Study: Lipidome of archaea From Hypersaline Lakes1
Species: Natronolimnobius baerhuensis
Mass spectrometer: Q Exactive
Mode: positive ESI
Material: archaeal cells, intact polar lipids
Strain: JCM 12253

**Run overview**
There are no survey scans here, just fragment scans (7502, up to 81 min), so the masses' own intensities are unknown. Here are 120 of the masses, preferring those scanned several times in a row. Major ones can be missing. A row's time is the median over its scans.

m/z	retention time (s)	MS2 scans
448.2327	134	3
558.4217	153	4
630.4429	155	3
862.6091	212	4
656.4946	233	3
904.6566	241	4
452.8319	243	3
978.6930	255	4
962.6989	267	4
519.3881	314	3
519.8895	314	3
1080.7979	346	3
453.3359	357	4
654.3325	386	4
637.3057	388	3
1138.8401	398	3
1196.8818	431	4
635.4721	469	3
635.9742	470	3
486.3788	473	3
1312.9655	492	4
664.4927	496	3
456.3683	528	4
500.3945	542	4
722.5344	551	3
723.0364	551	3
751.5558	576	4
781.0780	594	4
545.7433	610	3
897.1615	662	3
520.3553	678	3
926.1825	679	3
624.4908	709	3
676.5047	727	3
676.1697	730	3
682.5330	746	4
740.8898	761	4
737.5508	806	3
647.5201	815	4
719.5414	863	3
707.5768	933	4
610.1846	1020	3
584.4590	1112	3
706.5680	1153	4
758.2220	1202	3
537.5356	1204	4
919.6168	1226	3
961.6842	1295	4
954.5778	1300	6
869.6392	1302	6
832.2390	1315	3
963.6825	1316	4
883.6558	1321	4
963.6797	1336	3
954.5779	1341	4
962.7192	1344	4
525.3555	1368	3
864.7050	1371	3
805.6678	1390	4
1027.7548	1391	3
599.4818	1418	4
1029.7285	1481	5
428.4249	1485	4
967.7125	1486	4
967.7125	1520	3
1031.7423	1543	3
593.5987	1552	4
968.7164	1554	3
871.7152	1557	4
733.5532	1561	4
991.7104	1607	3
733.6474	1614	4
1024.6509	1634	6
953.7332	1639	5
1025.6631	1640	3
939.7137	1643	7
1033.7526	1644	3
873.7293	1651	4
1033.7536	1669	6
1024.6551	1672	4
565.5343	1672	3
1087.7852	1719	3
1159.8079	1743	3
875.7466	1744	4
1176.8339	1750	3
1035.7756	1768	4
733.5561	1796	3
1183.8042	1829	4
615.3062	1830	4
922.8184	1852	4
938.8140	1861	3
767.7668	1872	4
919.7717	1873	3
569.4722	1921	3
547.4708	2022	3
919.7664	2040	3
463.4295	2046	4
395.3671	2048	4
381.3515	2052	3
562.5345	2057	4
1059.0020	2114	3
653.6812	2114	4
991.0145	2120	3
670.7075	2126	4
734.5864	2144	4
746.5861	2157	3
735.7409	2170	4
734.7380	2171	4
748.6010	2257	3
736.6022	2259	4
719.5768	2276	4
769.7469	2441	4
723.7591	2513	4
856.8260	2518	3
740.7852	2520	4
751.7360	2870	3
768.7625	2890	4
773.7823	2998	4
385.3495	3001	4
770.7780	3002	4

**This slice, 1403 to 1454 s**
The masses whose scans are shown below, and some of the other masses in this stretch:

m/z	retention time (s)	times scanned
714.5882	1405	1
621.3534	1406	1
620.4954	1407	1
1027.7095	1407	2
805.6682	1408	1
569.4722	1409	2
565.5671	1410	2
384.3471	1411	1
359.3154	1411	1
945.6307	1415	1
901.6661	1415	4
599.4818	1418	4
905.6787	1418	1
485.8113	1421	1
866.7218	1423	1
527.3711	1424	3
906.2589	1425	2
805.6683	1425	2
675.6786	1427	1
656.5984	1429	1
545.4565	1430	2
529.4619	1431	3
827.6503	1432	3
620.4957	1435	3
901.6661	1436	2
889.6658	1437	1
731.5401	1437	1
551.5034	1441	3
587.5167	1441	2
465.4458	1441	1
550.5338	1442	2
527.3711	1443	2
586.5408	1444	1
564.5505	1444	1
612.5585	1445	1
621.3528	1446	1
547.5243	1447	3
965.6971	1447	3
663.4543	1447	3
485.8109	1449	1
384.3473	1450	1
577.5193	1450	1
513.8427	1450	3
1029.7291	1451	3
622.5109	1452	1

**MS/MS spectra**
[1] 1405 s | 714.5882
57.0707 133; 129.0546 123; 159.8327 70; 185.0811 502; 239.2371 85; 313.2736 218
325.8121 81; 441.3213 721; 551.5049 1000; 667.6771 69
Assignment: Peaks explained: 551.5049 C35H67O4+, 239.2371 C16H31O+, 185.0811 C9H13O4+, 129.0546 C6H9O3+, 57.0707 C4H9+. C41H80NO8+; most likely C41H76O8 as [M+NH4]+. No structure assigned. Estimated probability 0.93. Class: Glycerolipids.

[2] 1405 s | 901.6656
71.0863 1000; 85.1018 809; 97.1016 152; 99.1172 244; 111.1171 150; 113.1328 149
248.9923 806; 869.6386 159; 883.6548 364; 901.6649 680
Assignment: Fragments: 99.1172 C7H15+, 97.1016 C7H13+, 85.1018 C6H13+, 71.0863 C5H11+. [M+H]+ of C47H98O11P2; a weak lead is PGP-Me, COP(=O)(O)OCC(O)COP(=O)(O)OCC(COCCC(C)CCCC(C)CCCC(C)CCCC(C)C)OCCC(C)CCCC(C)CCCC(C)CCCC(C)C or something close to it. Estimated probability 0.54.

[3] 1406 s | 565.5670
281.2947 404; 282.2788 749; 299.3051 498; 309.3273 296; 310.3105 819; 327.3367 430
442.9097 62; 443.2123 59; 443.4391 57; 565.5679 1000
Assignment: Tentative composition C36H73N2O2+. The call may need more than this one scan.

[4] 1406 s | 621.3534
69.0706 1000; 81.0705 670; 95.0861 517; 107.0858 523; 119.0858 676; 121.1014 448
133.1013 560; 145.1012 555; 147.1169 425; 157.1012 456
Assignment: C27H59O11P2+; most likely C27H58O11P2 as [M+H]+. No structure assigned. This scan alone may not settle the call. Estimated probability 0.85.

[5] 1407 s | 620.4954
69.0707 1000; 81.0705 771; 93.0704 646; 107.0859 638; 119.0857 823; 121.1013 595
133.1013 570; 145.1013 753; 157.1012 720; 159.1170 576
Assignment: By mass alone: 145.1013 C11H13+, 119.0857 C9H11+, 93.0704 C7H9+, 81.0705 C6H9+, 69.0707 C5H9+.

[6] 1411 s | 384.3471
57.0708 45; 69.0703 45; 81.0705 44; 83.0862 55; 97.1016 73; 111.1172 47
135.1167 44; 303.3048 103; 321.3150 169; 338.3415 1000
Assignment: Assigned ions: 111.1172 C8H15+, 97.1016 C7H13+, 83.0862 C6H11+, 81.0705 C6H9+, 69.0703 C5H9+, 57.0708 C4H9+. Composition C23H46NO3+; not identified further.

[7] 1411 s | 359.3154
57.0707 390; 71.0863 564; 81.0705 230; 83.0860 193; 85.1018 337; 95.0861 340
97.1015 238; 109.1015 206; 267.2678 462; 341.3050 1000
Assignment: Peaks explained: 71.0863 C5H11+, 57.0707 C4H9+. MG 18:0, C21H42O4, [M+H]+ (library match). Branching and the place of the chain on the backbone are not determined.

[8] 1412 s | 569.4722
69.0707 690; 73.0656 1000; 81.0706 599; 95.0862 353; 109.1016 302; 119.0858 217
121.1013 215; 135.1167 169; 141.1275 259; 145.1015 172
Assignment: Fragments: 141.1275 C9H17O+, 109.1016 C8H13+, 95.0862 C7H11+, 81.0706 C6H9+, 73.0656 C4H9O+, 69.0707 C5H9+. C41H61O+; most likely C41H60O as [M+H]+. No structure assigned. Estimated probability 0.81. Class: Prenol lipids.

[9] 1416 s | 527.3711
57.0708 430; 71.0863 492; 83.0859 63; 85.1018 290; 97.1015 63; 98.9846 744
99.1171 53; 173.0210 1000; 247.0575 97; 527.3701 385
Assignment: Fragments: 173.0210 C3H10O6P+, 98.9846 H4O4P+, 71.0863 C5H11+, 57.0708 C4H9+. C26H56O8P+; most likely C26H55O8P as [M+H]+. No structure assigned. Estimated probability 0.99.

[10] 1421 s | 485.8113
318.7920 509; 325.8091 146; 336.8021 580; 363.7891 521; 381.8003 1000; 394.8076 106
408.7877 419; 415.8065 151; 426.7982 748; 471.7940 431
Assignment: Reads as inorganic or metal-containing ion. Estimated probability 0.80.

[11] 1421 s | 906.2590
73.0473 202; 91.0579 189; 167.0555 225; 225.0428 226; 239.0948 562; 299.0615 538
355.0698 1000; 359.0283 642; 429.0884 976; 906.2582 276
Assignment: Reads as siloxane background ion. Estimated probability 0.95.

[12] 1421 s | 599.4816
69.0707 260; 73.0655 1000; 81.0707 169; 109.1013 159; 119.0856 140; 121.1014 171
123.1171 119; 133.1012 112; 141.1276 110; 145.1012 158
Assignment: Tentative composition C42H63O2+. Estimated probability 0.54.
Candidates for C42H62O2 [M+H]+, with the chance of each:
  0.07 3,4-Dihydrospirilloxanthin, COC(C)(C)CC=CC(C)=CC=CC(C)=CC=CC(C)=CC=CC=C(C)C=CC=C(C)C=CC=C(C)CCCC(C)(C)OC
  0.05 COC(C)(C)C1CCC(C)(OC)C1C=CC(C)=CC=CC(C)=CC=CC=C(C)C=CC=C(C)C=CC=C(C)CCC=C(C)C
  0.88 none of these

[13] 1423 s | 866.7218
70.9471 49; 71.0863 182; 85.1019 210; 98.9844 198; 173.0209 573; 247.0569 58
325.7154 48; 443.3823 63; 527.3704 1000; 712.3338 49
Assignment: By mass alone: 85.1019 C6H13+, 71.0863 C5H11+.

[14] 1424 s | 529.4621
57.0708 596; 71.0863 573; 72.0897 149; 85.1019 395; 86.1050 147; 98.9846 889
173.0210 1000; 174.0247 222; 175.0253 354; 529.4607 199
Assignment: Composition C35H61O3+; not identified further. This scan alone may not settle the call. Much of the strong signal is not assigned to this ion.

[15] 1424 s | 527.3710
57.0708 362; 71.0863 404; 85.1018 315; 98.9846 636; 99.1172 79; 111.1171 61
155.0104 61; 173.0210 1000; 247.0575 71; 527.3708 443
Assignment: C26H56O8P+; most likely C26H55O8P as [M+H]+. No structure assigned. Estimated probability 0.99.

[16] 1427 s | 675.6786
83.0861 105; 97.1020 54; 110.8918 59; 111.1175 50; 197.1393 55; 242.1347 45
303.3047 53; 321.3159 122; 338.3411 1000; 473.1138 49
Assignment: Possibly a dimer of the ion at 338.3411. By mass alone: 111.1175 C8H15+, 97.1020 C7H13+, 83.0861 C6H11+.

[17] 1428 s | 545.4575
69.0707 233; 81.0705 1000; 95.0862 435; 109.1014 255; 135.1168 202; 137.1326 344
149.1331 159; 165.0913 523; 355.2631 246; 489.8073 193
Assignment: Fragments: 165.0913 C10H13O2+, 81.0705 C6H9+. Tentative composition C35H61O4+. Estimated probability 0.65.

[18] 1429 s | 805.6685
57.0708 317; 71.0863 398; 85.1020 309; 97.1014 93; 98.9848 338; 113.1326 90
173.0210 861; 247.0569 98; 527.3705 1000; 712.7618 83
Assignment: By mass alone: 113.1326 C8H17+, 97.1014 C7H13+, 85.1020 C6H13+, 71.0863 C5H11+.

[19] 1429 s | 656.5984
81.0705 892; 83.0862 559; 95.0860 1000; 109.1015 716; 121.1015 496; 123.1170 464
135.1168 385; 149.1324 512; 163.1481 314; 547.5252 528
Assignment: C43H78NO3+; most likely C43H74O3 as [M+NH4]+. No structure assigned. Estimated probability 0.78.

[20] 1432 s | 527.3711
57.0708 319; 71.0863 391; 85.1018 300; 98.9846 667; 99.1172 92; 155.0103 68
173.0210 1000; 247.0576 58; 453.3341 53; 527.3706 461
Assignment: Assigned product ions: 173.0210 C3H10O6P+, 98.9846 H4O4P+, 71.0863 C5H11+. C26H56O8P+; most likely C26H55O8P as [M+H]+. No structure assigned. Estimated probability 0.99.

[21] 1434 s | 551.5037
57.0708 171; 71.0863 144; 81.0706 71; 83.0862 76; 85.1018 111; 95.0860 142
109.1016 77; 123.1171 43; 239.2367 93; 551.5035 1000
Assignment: Fragments: 95.0860 C7H11+, 85.1018 C6H13+, 71.0863 C5H11+, 57.0708 C4H9+. Tentative composition C35H67O4+.

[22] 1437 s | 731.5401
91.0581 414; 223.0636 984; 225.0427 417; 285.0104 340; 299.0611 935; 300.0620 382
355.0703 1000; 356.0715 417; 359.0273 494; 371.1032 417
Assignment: Unknown.

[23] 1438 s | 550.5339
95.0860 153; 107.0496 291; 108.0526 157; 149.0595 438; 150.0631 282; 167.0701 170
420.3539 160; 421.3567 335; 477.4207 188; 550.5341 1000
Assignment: By mass alone: 107.0496 C7H7O+, 95.0860 C7H11+.

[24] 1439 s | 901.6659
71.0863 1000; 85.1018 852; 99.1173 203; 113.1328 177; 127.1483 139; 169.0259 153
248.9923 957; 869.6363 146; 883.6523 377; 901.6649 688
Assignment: Fragment formulas: 113.1328 C8H17+, 99.1173 C7H15+, 85.1018 C6H13+, 71.0863 C5H11+. [M+H]+ of C47H98O11P2; a weak lead is PGP-Me, COP(=O)(O)OCC(O)COP(=O)(O)OCC(COCCC(C)CCCC(C)CCCC(C)CCCC(C)C)OCCC(C)CCCC(C)CCCC(C)CCCC(C)C or something close to it. Estimated probability 0.54.

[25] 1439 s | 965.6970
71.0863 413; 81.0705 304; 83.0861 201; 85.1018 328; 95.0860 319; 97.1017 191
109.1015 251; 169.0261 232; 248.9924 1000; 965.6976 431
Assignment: By mass alone: 109.1015 C8H13+, 95.0860 C7H11+, 85.1018 C6H13+, 81.0705 C6H9+, 71.0863 C5H11+.

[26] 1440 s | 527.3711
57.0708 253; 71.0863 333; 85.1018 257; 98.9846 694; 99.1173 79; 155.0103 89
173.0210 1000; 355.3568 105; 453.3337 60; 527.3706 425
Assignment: Fragment formulas: 173.0210 C3H10O6P+, 98.9846 H4O4P+, 71.0863 C5H11+. C26H56O8P+; most likely C26H55O8P as [M+H]+. No structure assigned. Estimated probability 0.99.

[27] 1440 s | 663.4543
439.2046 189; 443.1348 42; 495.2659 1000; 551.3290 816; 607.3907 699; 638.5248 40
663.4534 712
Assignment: Assigned ions: 551.3290 C34H48O4P+, 439.2046 C26H32O4P+. [M+H]+ of Tris(2,4-di-tert-butylphenyl)phosphate (C42H63O4P); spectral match. CC(C)(C)c1ccc(OP(=O)(Oc2ccc(C(C)(C)C)cc2C(C)(C)C)Oc2ccc(C(C)(C)C)cc2C(C)(C)C)c(C(C)(C)C)c1. Belongs to Organic acids and derivatives / Organic phosphoric acids and derivatives.

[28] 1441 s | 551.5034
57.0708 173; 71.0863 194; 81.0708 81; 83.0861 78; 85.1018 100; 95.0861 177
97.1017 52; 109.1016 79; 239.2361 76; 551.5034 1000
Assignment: Fragment formulas: 95.0861 C7H11+, 71.0863 C5H11+. Composition C35H67O4+; not identified further. Estimated probability 1.00. Class: Glycerolipids.

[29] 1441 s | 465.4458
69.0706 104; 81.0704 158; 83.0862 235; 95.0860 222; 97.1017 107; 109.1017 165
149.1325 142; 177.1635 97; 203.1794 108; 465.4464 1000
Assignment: Fragment formulas: 109.1017 C8H13+, 95.0860 C7H11+, 83.0862 C6H11+. Tentative composition C34H57+. Estimated probability 0.78.

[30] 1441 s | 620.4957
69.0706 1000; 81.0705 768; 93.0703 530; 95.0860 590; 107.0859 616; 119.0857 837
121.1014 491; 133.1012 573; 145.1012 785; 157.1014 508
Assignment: By mass alone: 145.1012 C11H13+, 119.0857 C9H11+, 107.0859 C8H11+, 81.0705 C6H9+, 69.0706 C5H9+.

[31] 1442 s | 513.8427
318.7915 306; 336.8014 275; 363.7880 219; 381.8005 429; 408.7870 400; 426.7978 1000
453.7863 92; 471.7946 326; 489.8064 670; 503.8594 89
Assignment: Reads as inorganic or metal-containing ion. Estimated probability 0.80.

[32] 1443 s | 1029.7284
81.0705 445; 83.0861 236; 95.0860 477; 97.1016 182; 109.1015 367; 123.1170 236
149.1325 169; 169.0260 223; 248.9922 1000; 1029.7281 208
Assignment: By mass alone: 123.1170 C9H15+, 109.1015 C8H13+, 95.0860 C7H11+, 83.0861 C6H11+, 81.0705 C6H9+.

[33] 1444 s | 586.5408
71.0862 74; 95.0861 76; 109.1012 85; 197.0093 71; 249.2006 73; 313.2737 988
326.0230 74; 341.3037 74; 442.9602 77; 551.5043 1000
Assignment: Peaks explained: 551.5043 C35H67O4+, 109.1012 C8H13+. [M+NH4]+ of DG 16:0_16:0, C35H68O5 (rule-based lipid annotation).

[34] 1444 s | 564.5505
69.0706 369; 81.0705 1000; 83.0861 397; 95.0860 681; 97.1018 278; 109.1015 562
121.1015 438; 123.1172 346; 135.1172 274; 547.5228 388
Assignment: Peaks explained: 121.1015 C9H13+, 109.1015 C8H13+, 95.0860 C7H11+, 83.0861 C6H11+, 81.0705 C6H9+, 69.0706 C5H9+. Tentative composition C40H70N+. Estimated probability 0.78.

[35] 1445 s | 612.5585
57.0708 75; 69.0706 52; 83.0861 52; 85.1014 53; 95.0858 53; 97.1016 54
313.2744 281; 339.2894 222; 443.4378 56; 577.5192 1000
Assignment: Peaks explained: 313.2744 C19H37O3+, 57.0708 C4H9+. The fragments point to diacylglycerol: DG 16:0_18:1, C37H70O5, [M+NH4]+.

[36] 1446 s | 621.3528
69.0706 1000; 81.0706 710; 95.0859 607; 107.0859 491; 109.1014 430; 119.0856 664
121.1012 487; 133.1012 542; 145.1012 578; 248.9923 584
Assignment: C27H59O11P2+; most likely C27H58O11P2 as [M+H]+. No structure assigned. This scan alone may not settle the call. Estimated probability 0.85.

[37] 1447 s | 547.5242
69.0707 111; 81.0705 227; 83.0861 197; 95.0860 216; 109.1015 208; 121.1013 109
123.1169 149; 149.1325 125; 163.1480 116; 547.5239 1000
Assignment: Tentative composition C40H67+. Another ion of the same compound would help confirm this. Estimated probability 0.72.

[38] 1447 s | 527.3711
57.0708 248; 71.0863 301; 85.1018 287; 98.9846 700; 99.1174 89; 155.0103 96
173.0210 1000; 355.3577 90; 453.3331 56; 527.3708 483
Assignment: Fragment formulas: 173.0210 C3H10O6P+, 98.9846 H4O4P+, 71.0863 C5H11+. C26H56O8P+; most likely C26H55O8P as [M+H]+. No structure assigned. Estimated probability 0.99.

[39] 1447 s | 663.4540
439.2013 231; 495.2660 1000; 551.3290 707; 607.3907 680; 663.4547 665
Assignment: Likely Tris(2,4-di-tert-butylphenyl)phosphate, CC(C)(C)c1ccc(OP(=O)(Oc2ccc(C(C)(C)C)cc2C(C)(C)C)Oc2ccc(C(C)(C)C)cc2C(C)(C)C)c(C(C)(C)C)c1 (C42H63O4P, [M+H]+).

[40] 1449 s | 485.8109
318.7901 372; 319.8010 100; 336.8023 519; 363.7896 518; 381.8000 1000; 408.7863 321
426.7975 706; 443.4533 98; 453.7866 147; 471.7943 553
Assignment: Reads as inorganic or metal-containing ion. Estimated probability 0.80.

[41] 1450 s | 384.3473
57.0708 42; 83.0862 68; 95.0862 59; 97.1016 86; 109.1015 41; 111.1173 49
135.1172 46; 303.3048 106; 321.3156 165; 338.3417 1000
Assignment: Assigned ions: 321.3156 C22H41O+, 97.1016 C7H13+, 95.0862 C7H11+, 83.0862 C6H11+. Composition C23H46NO3+; not identified further.

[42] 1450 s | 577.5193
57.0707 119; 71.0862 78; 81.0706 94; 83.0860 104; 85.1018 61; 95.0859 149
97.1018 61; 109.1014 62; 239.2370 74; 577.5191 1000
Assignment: Fragment formulas: 95.0859 C7H11+, 83.0860 C6H11+, 81.0706 C6H9+, 57.0707 C4H9+. Composition C37H69O4+; not identified further. Estimated probability 1.00. Class: Glycerolipids.

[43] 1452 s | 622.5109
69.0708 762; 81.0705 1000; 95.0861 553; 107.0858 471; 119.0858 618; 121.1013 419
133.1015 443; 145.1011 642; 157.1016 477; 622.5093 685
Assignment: By mass alone: 157.1016 C12H13+, 119.0858 C9H11+, 107.0858 C8H11+, 95.0861 C7H11+, 81.0705 C6H9+.

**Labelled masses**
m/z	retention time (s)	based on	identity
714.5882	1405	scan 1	probably C41H76O8 [M+NH4]+
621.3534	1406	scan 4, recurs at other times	probably C27H58O11P2 [M+H]+ (perhaps background, or a peak's tail)
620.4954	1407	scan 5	no label
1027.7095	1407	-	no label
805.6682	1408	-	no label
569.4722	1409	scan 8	probably C41H60O [M+H]+
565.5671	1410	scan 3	tentatively C36H73N2O2+
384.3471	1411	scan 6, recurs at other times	probably C23H46NO3+ (perhaps background, or a peak's tail)
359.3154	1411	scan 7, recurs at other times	putatively MG 18:0, C21H42O4 [M+H]+ (perhaps background, or a peak's tail)
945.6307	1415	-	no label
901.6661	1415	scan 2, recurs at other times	tentatively PGP-Me or an isomer, C47H98O11P2 [M+H]+ (perhaps background, or a peak's tail)
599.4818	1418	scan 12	tentatively C42H63O2+
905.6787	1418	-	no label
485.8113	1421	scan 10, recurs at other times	probably an inorganic or metal-containing ion (perhaps background, or a peak's tail)
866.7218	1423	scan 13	no label
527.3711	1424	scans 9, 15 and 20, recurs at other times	probably C26H55O8P [M+H]+ (perhaps background, or a peak's tail)
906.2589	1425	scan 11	probably a siloxane background ion
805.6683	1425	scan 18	no label
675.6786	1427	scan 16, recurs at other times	no label (perhaps background, or a peak's tail)
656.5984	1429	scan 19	probably C43H74O3 [M+NH4]+
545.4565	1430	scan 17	tentatively C35H61O4+
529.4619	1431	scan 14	probably C35H61O3+ (the spectrum may be mixed)
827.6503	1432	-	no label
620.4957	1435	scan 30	no label
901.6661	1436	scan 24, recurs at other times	tentatively PGP-Me or an isomer, C47H98O11P2 [M+H]+ (perhaps background, or a peak's tail)
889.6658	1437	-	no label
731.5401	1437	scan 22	no label
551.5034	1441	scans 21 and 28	tentatively C35H67O4+
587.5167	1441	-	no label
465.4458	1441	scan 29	tentatively C34H57+
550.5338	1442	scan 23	no label
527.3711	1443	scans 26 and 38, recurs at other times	probably C26H55O8P [M+H]+ (perhaps background, or a peak's tail)
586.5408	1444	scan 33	DG 16:0_16:0, C35H68O5 [M+NH4]+
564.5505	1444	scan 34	tentatively C40H70N+
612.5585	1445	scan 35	DG 16:0_18:1, C37H70O5 [M+NH4]+
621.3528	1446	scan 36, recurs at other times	probably C27H58O11P2 [M+H]+ (perhaps background, or a peak's tail)
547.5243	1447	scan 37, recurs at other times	tentatively C40H67+ (perhaps background, or a peak's tail)
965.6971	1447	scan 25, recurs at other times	no label (perhaps background, or a peak's tail)
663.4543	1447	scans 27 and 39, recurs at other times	putatively Tris(2,4-di-tert-butylphenyl)phosphate, C42H63O4P [M+H]+, usually a lab contaminant (perhaps background, or a peak's tail)
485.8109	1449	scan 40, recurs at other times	probably an inorganic or metal-containing ion (perhaps background, or a peak's tail)
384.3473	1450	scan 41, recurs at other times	probably C23H46NO3+ (perhaps background, or a peak's tail)
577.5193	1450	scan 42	C37H69O4+
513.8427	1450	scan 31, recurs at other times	probably an inorganic or metal-containing ion (perhaps background, or a peak's tail)
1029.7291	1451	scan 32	no label
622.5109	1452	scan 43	no label